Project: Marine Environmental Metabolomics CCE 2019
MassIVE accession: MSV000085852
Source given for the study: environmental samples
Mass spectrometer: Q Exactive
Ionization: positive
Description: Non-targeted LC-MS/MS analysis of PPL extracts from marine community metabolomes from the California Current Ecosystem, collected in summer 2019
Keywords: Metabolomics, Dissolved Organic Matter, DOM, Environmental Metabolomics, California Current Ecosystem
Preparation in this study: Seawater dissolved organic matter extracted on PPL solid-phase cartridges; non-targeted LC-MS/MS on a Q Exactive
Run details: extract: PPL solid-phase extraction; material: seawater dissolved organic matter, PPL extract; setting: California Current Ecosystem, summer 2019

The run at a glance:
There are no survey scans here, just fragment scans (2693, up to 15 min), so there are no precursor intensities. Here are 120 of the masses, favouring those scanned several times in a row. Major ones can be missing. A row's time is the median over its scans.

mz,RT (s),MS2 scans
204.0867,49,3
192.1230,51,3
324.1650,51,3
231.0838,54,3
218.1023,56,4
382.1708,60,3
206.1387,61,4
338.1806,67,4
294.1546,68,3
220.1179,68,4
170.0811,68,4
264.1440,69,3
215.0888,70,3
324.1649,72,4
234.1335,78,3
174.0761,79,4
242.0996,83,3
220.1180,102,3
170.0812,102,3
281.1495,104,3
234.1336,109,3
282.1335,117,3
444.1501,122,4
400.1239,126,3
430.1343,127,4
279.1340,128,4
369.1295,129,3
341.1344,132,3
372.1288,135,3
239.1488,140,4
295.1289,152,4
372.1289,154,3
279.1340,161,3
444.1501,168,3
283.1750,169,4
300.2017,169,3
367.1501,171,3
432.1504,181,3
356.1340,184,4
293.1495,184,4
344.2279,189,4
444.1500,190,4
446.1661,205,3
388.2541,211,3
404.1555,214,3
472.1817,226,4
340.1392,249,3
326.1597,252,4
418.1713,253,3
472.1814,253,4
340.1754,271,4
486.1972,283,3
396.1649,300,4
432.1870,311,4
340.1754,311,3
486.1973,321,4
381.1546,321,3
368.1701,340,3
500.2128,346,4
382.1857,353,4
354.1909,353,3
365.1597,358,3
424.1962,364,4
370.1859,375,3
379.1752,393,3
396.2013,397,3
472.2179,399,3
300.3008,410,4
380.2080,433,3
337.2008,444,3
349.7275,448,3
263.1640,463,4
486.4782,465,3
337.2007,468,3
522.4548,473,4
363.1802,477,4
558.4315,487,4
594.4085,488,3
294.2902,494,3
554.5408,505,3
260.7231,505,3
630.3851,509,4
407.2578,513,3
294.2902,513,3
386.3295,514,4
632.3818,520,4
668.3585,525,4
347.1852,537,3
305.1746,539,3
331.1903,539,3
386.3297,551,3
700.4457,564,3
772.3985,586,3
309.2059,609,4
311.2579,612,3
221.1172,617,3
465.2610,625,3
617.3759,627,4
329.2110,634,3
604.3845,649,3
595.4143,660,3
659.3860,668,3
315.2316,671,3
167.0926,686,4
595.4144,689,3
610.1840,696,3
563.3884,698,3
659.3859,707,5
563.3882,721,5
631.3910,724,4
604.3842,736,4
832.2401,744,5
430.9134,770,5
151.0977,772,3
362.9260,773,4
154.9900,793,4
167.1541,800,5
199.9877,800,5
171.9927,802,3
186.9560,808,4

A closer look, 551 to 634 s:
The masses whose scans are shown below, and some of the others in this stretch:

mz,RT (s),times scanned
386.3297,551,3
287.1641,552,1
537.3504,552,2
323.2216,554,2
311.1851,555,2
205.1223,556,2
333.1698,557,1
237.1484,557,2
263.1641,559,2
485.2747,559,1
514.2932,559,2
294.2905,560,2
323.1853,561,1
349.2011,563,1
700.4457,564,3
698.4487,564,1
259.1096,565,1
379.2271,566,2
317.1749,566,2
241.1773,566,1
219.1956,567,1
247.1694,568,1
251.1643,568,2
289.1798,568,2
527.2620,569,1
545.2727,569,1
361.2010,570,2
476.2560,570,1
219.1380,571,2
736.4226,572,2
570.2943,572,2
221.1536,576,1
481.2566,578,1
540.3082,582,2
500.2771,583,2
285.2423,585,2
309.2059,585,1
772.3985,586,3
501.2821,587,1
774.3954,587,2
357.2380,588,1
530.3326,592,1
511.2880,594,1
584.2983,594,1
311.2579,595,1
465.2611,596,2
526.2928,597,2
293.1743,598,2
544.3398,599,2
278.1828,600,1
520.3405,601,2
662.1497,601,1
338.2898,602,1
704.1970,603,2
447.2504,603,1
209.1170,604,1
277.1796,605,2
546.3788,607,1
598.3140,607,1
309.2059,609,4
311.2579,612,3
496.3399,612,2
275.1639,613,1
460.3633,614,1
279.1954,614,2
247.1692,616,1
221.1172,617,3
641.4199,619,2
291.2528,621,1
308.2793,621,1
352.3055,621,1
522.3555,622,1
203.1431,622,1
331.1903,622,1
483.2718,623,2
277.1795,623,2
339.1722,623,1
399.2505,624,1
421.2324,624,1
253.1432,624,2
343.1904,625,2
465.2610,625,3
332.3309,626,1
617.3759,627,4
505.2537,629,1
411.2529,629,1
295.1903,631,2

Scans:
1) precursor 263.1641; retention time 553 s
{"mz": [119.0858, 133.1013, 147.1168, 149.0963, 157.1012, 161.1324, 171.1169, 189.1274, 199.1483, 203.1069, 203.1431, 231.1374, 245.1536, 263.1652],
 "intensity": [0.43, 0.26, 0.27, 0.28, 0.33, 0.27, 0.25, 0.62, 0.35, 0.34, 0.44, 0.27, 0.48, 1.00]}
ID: Precursor loses H2O to 245.1536, C2H4O2 to 203.1431, CH2O2 + H2O to 199.1483. By mass alone: 171.1169 C13H15+, 161.1324 C12H17+, 157.1012 C12H13+, 149.0963 C10H13O+, 147.1168 C11H15+, 133.1013 C10H13+, 119.0858 C9H11+.

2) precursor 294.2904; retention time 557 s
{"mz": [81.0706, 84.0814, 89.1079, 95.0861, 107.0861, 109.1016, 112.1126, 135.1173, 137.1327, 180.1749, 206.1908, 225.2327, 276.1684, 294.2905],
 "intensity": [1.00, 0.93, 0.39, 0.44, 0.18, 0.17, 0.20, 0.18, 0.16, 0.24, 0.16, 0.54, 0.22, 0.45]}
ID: By mass alone: 137.1327 C10H17+, 135.1173 C10H15+, 112.1126 C7H14N+, 109.1016 C8H13+, 107.0861 C8H11+, 95.0861 C7H11+, 89.1079 C4H13N2+, 84.0814 C5H10N+, 81.0706 C6H9+. Candidate ion formulas, none certain: C18H36N3+, score 0.49.

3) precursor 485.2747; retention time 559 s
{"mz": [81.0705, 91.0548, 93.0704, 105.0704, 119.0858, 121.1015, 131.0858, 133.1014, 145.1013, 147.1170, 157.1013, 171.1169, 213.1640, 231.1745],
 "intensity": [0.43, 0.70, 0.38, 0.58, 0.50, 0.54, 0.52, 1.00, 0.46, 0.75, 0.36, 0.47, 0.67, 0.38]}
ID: Tentatively the lipid MGMG 16:4 (C25H40O9, [M+H]+).
Peak assignments:
81.0705: C6H9+
91.0548: C7H7+
93.0704: C7H9+
105.0704: C8H9+
119.0858: C9H11+
121.1015: C9H13+
131.0858: C10H11+
133.1014: C10H13+
145.1013: C11H13+
147.1170: C11H15+
157.1013: C12H13+
171.1169: C13H15+
213.1640: C16H21+
231.1745: C16H23O+

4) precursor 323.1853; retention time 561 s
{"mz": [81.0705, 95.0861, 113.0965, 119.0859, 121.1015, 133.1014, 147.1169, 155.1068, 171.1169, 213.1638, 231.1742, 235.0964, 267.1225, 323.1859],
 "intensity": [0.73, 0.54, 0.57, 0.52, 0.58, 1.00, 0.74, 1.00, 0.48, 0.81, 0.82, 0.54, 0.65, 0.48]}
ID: Precursor loses C4H8 to 267.1225. By mass alone: 171.1169 C13H15+, 147.1169 C11H15+, 133.1014 C10H13+, 121.1015 C9H13+, 119.0859 C9H11+, 113.0965 C7H13O+, 95.0861 C7H11+, 81.0705 C6H9+.

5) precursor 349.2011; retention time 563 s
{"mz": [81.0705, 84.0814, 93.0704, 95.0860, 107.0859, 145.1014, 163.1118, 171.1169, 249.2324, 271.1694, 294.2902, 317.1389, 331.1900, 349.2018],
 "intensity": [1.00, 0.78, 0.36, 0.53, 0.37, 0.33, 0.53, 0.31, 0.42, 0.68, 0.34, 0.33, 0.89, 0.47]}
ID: By mass alone: 171.1169 C13H15+, 145.1014 C11H13+, 107.0859 C8H11+, 95.0860 C7H11+, 93.0704 C7H9+, 84.0814 C5H10N+, 81.0705 C6H9+.

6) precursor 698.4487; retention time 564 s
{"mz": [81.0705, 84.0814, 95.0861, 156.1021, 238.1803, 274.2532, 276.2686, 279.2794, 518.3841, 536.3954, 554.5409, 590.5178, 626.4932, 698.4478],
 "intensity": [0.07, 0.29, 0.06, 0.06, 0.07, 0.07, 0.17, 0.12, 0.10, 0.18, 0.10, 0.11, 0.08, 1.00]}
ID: Best ion formula, uncertain: C37H64NO11+. This scan alone may not settle the call.
Peak assignments:
81.0705: C6H9+
84.0814: C5H10N+
95.0861: C7H11+
156.1021: C8H14NO2+
238.1803: C14H24NO2+
274.2532: C19H32N+
276.2686: C19H34N+
518.3841: C31H52NO5+
536.3954: C31H54NO6+
698.4478: C37H64NO11+ (precursor)

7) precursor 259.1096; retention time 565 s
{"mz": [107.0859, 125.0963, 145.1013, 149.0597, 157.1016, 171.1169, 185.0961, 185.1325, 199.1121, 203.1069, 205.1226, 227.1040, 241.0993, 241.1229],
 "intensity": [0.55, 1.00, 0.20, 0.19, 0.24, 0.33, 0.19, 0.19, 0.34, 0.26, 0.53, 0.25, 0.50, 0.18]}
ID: Precursor loses H2O to 241.0993. By mass alone: 171.1169 C13H15+, 157.1016 C12H13+, 145.1013 C11H13+, 125.0963 C8H13O+, 107.0859 C8H11+. Candidate ion formulas, none certain: C14H20KO2+, score 0.11.

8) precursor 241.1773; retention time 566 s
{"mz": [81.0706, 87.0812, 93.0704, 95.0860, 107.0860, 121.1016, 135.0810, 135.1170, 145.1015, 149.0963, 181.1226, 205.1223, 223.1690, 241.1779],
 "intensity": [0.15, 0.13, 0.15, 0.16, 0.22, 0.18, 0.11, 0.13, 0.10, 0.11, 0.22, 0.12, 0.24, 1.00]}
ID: Composition C12H26NaO3+; not identified further. This ion alone may not settle the call.

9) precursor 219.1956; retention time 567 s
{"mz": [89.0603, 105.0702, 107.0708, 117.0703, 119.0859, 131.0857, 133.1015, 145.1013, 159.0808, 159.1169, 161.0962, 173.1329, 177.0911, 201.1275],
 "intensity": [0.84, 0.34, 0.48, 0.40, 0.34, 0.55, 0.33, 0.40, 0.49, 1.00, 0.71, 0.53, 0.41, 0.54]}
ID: Composition C12H27O3+; not identified further. This scan alone may not settle the call.

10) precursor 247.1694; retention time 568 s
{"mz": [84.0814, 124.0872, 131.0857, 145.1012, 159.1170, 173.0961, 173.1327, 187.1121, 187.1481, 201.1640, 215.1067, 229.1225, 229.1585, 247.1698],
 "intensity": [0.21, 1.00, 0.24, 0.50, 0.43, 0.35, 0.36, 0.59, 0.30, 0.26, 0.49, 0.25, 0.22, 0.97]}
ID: Possibly a dimer of the ion at 124.0872. Precursor loses H2O to 229.1585, CH2O2 to 201.1640, C2H4O2 to 187.1481. By mass alone: 173.1327 C13H17+, 159.1170 C12H15+, 145.1012 C11H13+, 131.0857 C10H11+, 84.0814 C5H10N+.

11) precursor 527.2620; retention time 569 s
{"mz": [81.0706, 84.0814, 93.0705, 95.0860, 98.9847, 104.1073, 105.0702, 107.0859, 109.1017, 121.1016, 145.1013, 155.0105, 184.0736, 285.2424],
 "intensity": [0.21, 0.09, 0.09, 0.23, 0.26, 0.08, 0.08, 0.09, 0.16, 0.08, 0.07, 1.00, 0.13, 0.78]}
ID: Likely the lipid LPI 14:0 (C23H45O12P, [M+H-H2O]+).
Peak assignments:
81.0706: C6H9+
93.0705: C7H9+
95.0860: C7H11+
98.9847: H4O4P+
105.0702: C8H9+
107.0859: C8H11+
109.1017: C8H13+
121.1016: C9H13+
145.1013: C11H13+
155.0105: C3H8O5P+
285.2424: C17H33O3+

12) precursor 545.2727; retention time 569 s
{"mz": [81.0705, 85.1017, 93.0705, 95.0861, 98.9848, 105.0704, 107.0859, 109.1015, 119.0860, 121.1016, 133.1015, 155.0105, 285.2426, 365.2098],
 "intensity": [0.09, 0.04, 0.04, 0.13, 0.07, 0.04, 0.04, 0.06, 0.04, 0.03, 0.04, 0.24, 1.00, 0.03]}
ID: Comes out with scan 11, and together they fit one molecule, C23H45O12P, as [M+H-H2O]+ there and [M+H]+ here. That would make the ion C23H46O12P+.
Peak assignments:
81.0705: C6H9+
85.1017: C6H13+
95.0861: C7H11+
98.9848: H4O4P+
107.0859: C8H11+
109.1015: C8H13+
155.0105: C3H8O5P+
285.2426: C17H33O3+

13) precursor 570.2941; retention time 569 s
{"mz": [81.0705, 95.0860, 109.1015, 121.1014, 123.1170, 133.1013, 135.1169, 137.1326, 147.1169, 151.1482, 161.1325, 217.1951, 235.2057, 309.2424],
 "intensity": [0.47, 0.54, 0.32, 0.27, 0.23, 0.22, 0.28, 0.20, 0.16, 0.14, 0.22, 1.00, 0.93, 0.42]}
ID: Ion C25H48NO11S+, likely [M+NH4]+ of C25H44O11S; structure open.
Peak assignments:
81.0705: C6H9+
95.0860: C7H11+
109.1015: C8H13+
121.1014: C9H13+
123.1170: C9H15+
133.1013: C10H13+
135.1169: C10H15+
137.1326: C10H17+
147.1169: C11H15+
151.1482: C11H19+
161.1325: C12H17+
217.1951: C16H25+
235.2057: C16H27O+
309.2424: C19H33O3+

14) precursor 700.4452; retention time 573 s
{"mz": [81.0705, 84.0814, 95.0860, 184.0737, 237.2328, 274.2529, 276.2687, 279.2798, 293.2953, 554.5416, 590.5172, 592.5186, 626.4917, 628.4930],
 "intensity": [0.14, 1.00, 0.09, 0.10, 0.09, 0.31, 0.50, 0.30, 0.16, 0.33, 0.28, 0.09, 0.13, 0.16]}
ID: By mass alone: 95.0860 C7H11+, 84.0814 C5H10N+, 81.0705 C6H9+.

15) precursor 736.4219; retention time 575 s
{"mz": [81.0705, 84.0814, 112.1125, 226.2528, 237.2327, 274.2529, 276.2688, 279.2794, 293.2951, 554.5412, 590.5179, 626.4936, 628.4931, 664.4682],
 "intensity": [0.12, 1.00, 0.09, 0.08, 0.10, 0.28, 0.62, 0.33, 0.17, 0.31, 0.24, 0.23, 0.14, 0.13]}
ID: By mass alone: 112.1125 C7H14N+, 84.0814 C5H10N+, 81.0705 C6H9+.

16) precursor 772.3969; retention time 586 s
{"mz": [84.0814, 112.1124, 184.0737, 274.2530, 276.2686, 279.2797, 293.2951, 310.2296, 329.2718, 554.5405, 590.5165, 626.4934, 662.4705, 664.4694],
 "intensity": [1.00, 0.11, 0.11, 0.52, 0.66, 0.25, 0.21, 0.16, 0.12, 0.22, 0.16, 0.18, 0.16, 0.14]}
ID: By mass alone: 112.1124 C7H14N+, 84.0814 C5H10N+.

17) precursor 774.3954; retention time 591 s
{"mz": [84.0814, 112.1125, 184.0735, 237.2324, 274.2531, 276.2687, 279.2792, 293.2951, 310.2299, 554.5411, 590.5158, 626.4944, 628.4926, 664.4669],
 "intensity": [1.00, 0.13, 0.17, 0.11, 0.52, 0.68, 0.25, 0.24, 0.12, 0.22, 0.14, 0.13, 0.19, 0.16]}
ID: By mass alone: 112.1125 C7H14N+, 84.0814 C5H10N+.

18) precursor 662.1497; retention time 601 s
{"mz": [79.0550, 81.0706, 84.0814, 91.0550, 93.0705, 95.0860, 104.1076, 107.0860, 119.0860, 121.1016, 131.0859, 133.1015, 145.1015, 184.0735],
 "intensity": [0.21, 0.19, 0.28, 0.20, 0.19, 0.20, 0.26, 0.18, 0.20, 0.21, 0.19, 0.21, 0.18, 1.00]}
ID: Candidate ion formulas, none certain: C33H28NO14+, score 0.59. Under C33H28NO14+: fragment formulas: 145.1015 C11H13+, 133.1015 C10H13+, 131.0859 C10H11+, 121.1016 C9H13+, 119.0860 C9H11+, 107.0860 C8H11+, 95.0860 C7H11+, 93.0705 C7H9+, 91.0550 C7H7+, 81.0706 C6H9+, 79.0550 C6H7+.

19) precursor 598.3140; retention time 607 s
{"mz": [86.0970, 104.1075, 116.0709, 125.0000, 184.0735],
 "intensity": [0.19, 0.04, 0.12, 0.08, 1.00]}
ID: Candidate ion formulas, none certain: C30H49NO9P+, score 0.67. The first would be C30H48NO9P as [M+H]+. Under C30H49NO9P+: fragments: 184.0735 C5H15NO4P+, 125.0000 C2H6O4P+, 116.0709 C5H10NO2+, 86.0970 C5H12N+.

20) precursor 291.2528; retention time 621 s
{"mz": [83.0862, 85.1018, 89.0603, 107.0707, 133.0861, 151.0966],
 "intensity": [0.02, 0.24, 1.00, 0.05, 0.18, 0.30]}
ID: Composition C16H35O4+; not identified further.
Peak assignments:
85.1018: C6H13+
107.0707: C4H11O3+
151.0966: C6H15O4+

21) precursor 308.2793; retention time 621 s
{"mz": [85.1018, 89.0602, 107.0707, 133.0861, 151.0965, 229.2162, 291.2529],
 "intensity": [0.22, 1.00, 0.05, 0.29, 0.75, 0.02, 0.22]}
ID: Tentatively 2-[2-(2-decoxyethoxy)ethoxy]ethanol, CCCCCCCCCCOCCOCCOCCO or a related isomer (C16H34O4, [M+NH4]+).
Peak assignments:
85.1018: C6H13+
107.0707: C4H11O3+
151.0965: C6H15O4+
291.2529: C16H35O4+ loss of NH3

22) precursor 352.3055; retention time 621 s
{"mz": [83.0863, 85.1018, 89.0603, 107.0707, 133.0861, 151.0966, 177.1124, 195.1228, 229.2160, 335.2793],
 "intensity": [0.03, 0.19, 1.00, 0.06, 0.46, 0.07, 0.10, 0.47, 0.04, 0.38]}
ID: Ion C18H42NO5+, likely [M+NH4]+ of C18H38O5; structure open. Likely class: Organooxygen compounds.
Candidates for C18H38O5 [M+NH4]+, with the chance of each:
2-[2-[2-(2-decoxyethoxy)ethoxy]ethoxy]ethanol, CCCCCCCCCCOCCOCCOCCOCCO (0.37)
2-[2-[2-[2-(8-methylnonoxy)ethoxy]ethoxy]ethoxy]ethanol, CC(C)CCCCCCCOCCOCCOCCOCCO (0.05)
other (0.58)
Peak assignments:
85.1018: C6H13+
107.0707: C4H11O3+
151.0966: C6H15O4+
195.1228: C8H19O5+
335.2793: C18H39O5+ loss of NH3

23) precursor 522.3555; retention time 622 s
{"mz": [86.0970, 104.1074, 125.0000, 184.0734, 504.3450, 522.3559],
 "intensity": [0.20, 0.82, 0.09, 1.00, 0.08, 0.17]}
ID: Level 3: LPC 18:1 | C26H52NO7P | [M+H]+. The chain is known only by its carbons and double bonds.
Peak assignments:
86.0970: C5H12N+
104.1074: C5H14NO+
125.0000: C2H6O4P+
184.0734: C5H15NO4P+
504.3450: C26H51NO6P+ loss of H2O
522.3559: C26H53NO7P+ (precursor)

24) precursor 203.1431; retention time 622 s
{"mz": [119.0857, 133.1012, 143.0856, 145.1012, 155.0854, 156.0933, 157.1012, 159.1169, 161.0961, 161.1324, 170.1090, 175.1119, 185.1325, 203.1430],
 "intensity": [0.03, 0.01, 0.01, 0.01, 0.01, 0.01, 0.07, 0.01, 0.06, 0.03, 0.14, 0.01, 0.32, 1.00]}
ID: Composition C14H19O+; not identified further.
Peak assignments:
119.0857: C9H11+ loss of C5H8O
143.0856: C11H11+ loss of C3H8O
157.1012: C12H13+ loss of C2H6O
161.0961: C11H13O+ loss of C3H6
161.1324: C12H17+ loss of C2H2O
170.1090: C13H14+•
185.1325: C14H17+ loss of H2O
203.1430: C14H19O+ (precursor)

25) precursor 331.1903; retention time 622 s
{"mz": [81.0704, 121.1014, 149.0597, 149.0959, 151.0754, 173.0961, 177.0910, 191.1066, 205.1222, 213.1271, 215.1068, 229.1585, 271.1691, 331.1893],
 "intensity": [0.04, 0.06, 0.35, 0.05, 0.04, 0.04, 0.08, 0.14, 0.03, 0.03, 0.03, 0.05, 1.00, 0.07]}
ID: Composition C20H27O4+; not identified further.
Peak assignments:
121.1014: C9H13+
149.0597: C9H9O2+
149.0959: C10H13O+
177.0910: C11H13O2+
191.1066: C12H15O2+
229.1585: C16H21O+
271.1691: C18H23O2+ loss of C2H4O2
331.1893: C20H27O4+ (precursor)

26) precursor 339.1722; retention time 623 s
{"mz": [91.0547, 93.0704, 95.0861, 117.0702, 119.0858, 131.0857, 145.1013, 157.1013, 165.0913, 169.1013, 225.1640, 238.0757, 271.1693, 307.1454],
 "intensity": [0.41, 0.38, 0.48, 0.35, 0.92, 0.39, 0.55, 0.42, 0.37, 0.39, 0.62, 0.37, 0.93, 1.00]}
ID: By mass alone: 169.1013 C13H13+, 157.1013 C12H13+, 145.1013 C11H13+, 131.0857 C10H11+, 119.0858 C9H11+, 117.0702 C9H9+, 95.0861 C7H11+, 93.0704 C7H9+, 91.0547 C7H7+.

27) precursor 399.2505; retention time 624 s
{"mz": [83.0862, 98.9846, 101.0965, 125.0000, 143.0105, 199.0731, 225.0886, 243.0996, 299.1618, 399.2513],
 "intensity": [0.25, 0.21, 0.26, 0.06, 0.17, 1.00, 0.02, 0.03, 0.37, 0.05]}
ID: Tri(butoxyethyl)phosphate, C18H39O7P, [M+H]+, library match (level 2). SMILES CCCCOCCOP(=O)(OCCOCCCC)OCCOCCCC. (Organic acids and derivatives > Organic phosphoric acids and derivatives).
Peak assignments:
83.0862: C6H11+
98.9846: H4O4P+
101.0965: C6H13O+ (piece *CCOCCCC)
125.0000: C2H6O4P+
143.0105: C2H8O5P+
199.0731: C6H16O5P+
225.0886: C8H18O5P+
243.0996: C8H20O6P+
299.1618: C12H28O6P+ (piece *OP(=O)(OCCOCCCC)OCCOCCCC)
399.2513: C18H40O7P+ (precursor)

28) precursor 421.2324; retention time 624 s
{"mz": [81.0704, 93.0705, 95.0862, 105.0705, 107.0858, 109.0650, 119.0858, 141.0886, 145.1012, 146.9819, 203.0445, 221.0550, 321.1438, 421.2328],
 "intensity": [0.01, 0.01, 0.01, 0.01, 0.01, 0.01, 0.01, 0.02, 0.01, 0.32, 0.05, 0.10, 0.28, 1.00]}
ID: Appears at about the same time as scan 27, and the two masses fit one molecule, C18H39O7P, as [M+H]+ there and [M+Na]+ here. The ion is then C18H39NaO7P+.
Candidates for C18H39O7P [M+Na]+, with the chance of each:
Tri(butoxyethyl)phosphate, CCCCOCCOP(=O)(OCCOCCCC)OCCOCCCC (0.17)
other (0.83)
Peak assignments:
141.0886: C6H14NaO2+
146.9819: C2H5NaO4P+
203.0445: C6H13NaO4P+
221.0550: C6H15NaO5P+
321.1438: C12H27NaO6P+
421.2328: C18H39NaO7P+ (precursor)

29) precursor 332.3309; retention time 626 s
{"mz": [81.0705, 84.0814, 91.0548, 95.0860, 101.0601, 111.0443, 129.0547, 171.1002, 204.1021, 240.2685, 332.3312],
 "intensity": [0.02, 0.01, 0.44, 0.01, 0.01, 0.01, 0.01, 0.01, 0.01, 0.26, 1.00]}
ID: [M]+ of C23H42N: Benzyl-dimethyl-tetradecylammonium, CCCCCCCCCCCCCC[N+](C)(C)Cc1ccccc1, or an isomer much like it.
Peak assignments:
81.0705: C6H9+
91.0548: C7H7+
240.2685: C16H34N+ loss of C7H8
332.3312: C23H42N+ (precursor)

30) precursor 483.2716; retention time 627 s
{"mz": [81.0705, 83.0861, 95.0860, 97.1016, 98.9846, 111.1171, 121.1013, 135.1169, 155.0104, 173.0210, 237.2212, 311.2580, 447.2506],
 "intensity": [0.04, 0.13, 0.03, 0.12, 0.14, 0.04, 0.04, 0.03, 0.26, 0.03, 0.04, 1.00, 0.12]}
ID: Ion C22H44O9P+, likely [M+H]+ of C22H43O9P; structure open. Likely class: Glycerophospholipids.
Peak assignments:
83.0861: C6H11+
97.1016: C7H13+
98.9846: H4O4P+
155.0104: C3H8O5P+
237.2212: C16H29O+
311.2580: C19H35O3+
447.2506: C22H40O7P+ loss of 2 H2O

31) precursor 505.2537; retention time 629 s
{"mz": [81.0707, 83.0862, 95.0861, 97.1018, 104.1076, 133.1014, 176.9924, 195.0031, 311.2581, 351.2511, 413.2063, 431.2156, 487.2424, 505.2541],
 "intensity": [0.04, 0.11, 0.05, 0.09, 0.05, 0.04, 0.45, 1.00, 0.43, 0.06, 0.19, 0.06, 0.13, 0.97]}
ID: [M+Na]+ of LPG 16:1, C22H43O9P.
Peak assignments:
81.0707: C6H9+
83.0862: C6H11+
95.0861: C7H11+
97.1018: C7H13+
176.9924: C3H7NaO5P+
195.0031: C3H9NaO6P+
311.2581: C19H35O3+
351.2511: C19H36NaO4+
413.2063: C19H35NaO6P+ loss of C3H8O3
505.2541: C22H43NaO9P+ (precursor)

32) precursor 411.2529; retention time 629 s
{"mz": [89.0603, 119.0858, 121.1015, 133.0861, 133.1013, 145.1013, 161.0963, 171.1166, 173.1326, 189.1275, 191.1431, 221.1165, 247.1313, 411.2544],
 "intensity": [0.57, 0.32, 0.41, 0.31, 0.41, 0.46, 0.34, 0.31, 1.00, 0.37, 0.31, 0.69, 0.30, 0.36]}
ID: Composition C26H35O4+; not identified further.
Peak assignments:
119.0858: C9H11+
121.1015: C9H13+
133.1013: C10H13+
145.1013: C11H13+
161.0963: C11H13O+
171.1166: C13H15+
173.1326: C13H17+
189.1275: C13H17O+
191.1431: C13H19O+
411.2544: C26H35O4+ (precursor)

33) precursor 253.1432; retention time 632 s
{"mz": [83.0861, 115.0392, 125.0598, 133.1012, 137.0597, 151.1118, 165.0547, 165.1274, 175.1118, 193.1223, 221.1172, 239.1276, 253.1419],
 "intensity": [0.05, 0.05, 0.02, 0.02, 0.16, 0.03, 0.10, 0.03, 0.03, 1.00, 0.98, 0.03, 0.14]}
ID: Ion C14H21O4+, likely [M+H]+ of C14H20O4; structure open.
Candidates for C14H20O4 [M+H]+, with the chance of each:
COC(=O)CCC(=O)C1=C(C)C(=O)CCC1(C)C (in silico) (0.09)
COC(=O)C1(C)CC2C(=O)CC1(C)C(=O)C2(C)C (0.07)
other (0.84)
Peak assignments:
83.0861: C6H11+
115.0392: C5H7O3+
137.0597: C8H9O2+
165.0547: C9H9O3+ loss of C5H12O
193.1223: C12H17O2+ loss of C2H4O2
221.1172: C13H17O3+ loss of CH4O
253.1419: C14H21O4+ (precursor)

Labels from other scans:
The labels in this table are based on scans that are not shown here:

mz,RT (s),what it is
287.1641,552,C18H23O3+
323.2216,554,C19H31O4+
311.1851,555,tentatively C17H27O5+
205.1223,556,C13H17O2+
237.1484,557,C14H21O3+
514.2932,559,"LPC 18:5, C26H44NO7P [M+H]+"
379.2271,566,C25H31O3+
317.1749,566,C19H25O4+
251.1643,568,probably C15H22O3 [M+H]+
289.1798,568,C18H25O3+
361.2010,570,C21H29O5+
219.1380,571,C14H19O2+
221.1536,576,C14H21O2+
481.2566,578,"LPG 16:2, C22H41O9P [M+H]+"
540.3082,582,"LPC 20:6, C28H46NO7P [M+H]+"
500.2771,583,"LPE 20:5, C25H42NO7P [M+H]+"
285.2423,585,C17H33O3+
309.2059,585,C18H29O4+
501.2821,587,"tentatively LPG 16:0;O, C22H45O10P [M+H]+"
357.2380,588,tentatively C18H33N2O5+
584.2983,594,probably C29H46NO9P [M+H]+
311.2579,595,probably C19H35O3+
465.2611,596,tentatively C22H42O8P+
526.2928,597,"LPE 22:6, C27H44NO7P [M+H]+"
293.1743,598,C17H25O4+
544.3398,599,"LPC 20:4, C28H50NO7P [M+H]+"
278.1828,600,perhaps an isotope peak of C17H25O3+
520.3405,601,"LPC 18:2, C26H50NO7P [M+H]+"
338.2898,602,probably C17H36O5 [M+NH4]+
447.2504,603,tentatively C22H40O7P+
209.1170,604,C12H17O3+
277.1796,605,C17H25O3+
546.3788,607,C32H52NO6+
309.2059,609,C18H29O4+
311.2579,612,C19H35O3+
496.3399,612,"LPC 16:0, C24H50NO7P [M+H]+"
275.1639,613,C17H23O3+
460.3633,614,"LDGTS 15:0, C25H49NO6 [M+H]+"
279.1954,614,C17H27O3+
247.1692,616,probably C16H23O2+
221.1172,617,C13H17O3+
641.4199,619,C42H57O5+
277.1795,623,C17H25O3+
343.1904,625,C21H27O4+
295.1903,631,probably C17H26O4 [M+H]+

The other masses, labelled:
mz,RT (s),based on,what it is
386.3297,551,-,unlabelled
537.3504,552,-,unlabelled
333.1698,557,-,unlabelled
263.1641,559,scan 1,unlabelled
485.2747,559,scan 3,"tentatively MGMG 16:4, C25H40O9 [M+H]+"
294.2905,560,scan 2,unlabelled
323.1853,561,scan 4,unlabelled
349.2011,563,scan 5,unlabelled
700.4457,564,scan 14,unlabelled
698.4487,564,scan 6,tentatively C37H64NO11+
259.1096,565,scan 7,unlabelled
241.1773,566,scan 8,probably C12H26NaO3+
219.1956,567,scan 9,probably C12H27O3+
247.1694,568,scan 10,unlabelled
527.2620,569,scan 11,"likely LPI 14:0, C23H45O12P [M+H-H2O]+"
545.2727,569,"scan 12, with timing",probably [M+H]+ of the molecule that gives 527.2620 (likely LPI 14:0)
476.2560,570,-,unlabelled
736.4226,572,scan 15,unlabelled
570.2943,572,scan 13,probably C25H44O11S [M+NH4]+
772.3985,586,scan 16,unlabelled
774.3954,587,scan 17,unlabelled
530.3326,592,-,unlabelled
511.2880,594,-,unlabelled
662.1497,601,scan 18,unlabelled
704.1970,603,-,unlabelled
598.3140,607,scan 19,unlabelled
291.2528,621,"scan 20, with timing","probably [M+H]+ of the molecule that gives 308.2793 (tentatively 2-[2-(2-decoxyethoxy)ethoxy]ethanol or an isomer), usually a lab contaminant"
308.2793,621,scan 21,"tentatively 2-[2-(2-decoxyethoxy)ethoxy]ethanol or an isomer, C16H34O4 [M+NH4]+, usually a lab contaminant"
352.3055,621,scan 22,probably C18H38O5 [M+NH4]+
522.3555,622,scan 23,"LPC 18:1, C26H52NO7P [M+H]+"
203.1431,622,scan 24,C14H19O+
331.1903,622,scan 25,C20H27O4+
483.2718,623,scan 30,probably C22H43O9P [M+H]+
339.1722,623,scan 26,unlabelled
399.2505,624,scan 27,"putatively Tri(butoxyethyl)phosphate, C18H39O7P [M+H]+, usually a lab contaminant"
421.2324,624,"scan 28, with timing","probably [M+Na]+ of the molecule that gives 399.2505 (putatively Tri(butoxyethyl)phosphate), usually a lab contaminant"
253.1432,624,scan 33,probably C14H20O4 [M+H]+
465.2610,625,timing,probably [M+H-H2O]+ of the molecule that gives 483.2718 (C22H43O9P)
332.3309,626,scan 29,"Benzyl-dimethyl-tetradecylammonium or an isomer, C23H42N [M]+, usually a lab contaminant"
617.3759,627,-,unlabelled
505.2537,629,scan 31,"LPG 16:1, C22H43O9P [M+Na]+"
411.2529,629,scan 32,C26H35O4+

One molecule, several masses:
- At 569 s, 2 masses probably come from one molecule, likely LPI 14:0 (C23H45O12P): 527.2620 [M+H-H2O]+ and 545.2727 [M+H]+.
- At 621 s, 2 masses probably come from one molecule, tentatively 2-[2-(2-decoxyethoxy)ethoxy]ethanol or an isomer (C16H34O4), usually a lab contaminant: 308.2793 [M+NH4]+ and 291.2528 [M+H]+.
- At 623 s, 2 masses probably come from one molecule, C22H43O9P: 483.2718 [M+H]+ and 465.2610 [M+H-H2O]+.
- At 624 s, 2 masses probably come from one molecule, putatively Tri(butoxyethyl)phosphate (C18H39O7P), usually a lab contaminant: 399.2505 [M+H]+ and 421.2324 [M+Na]+.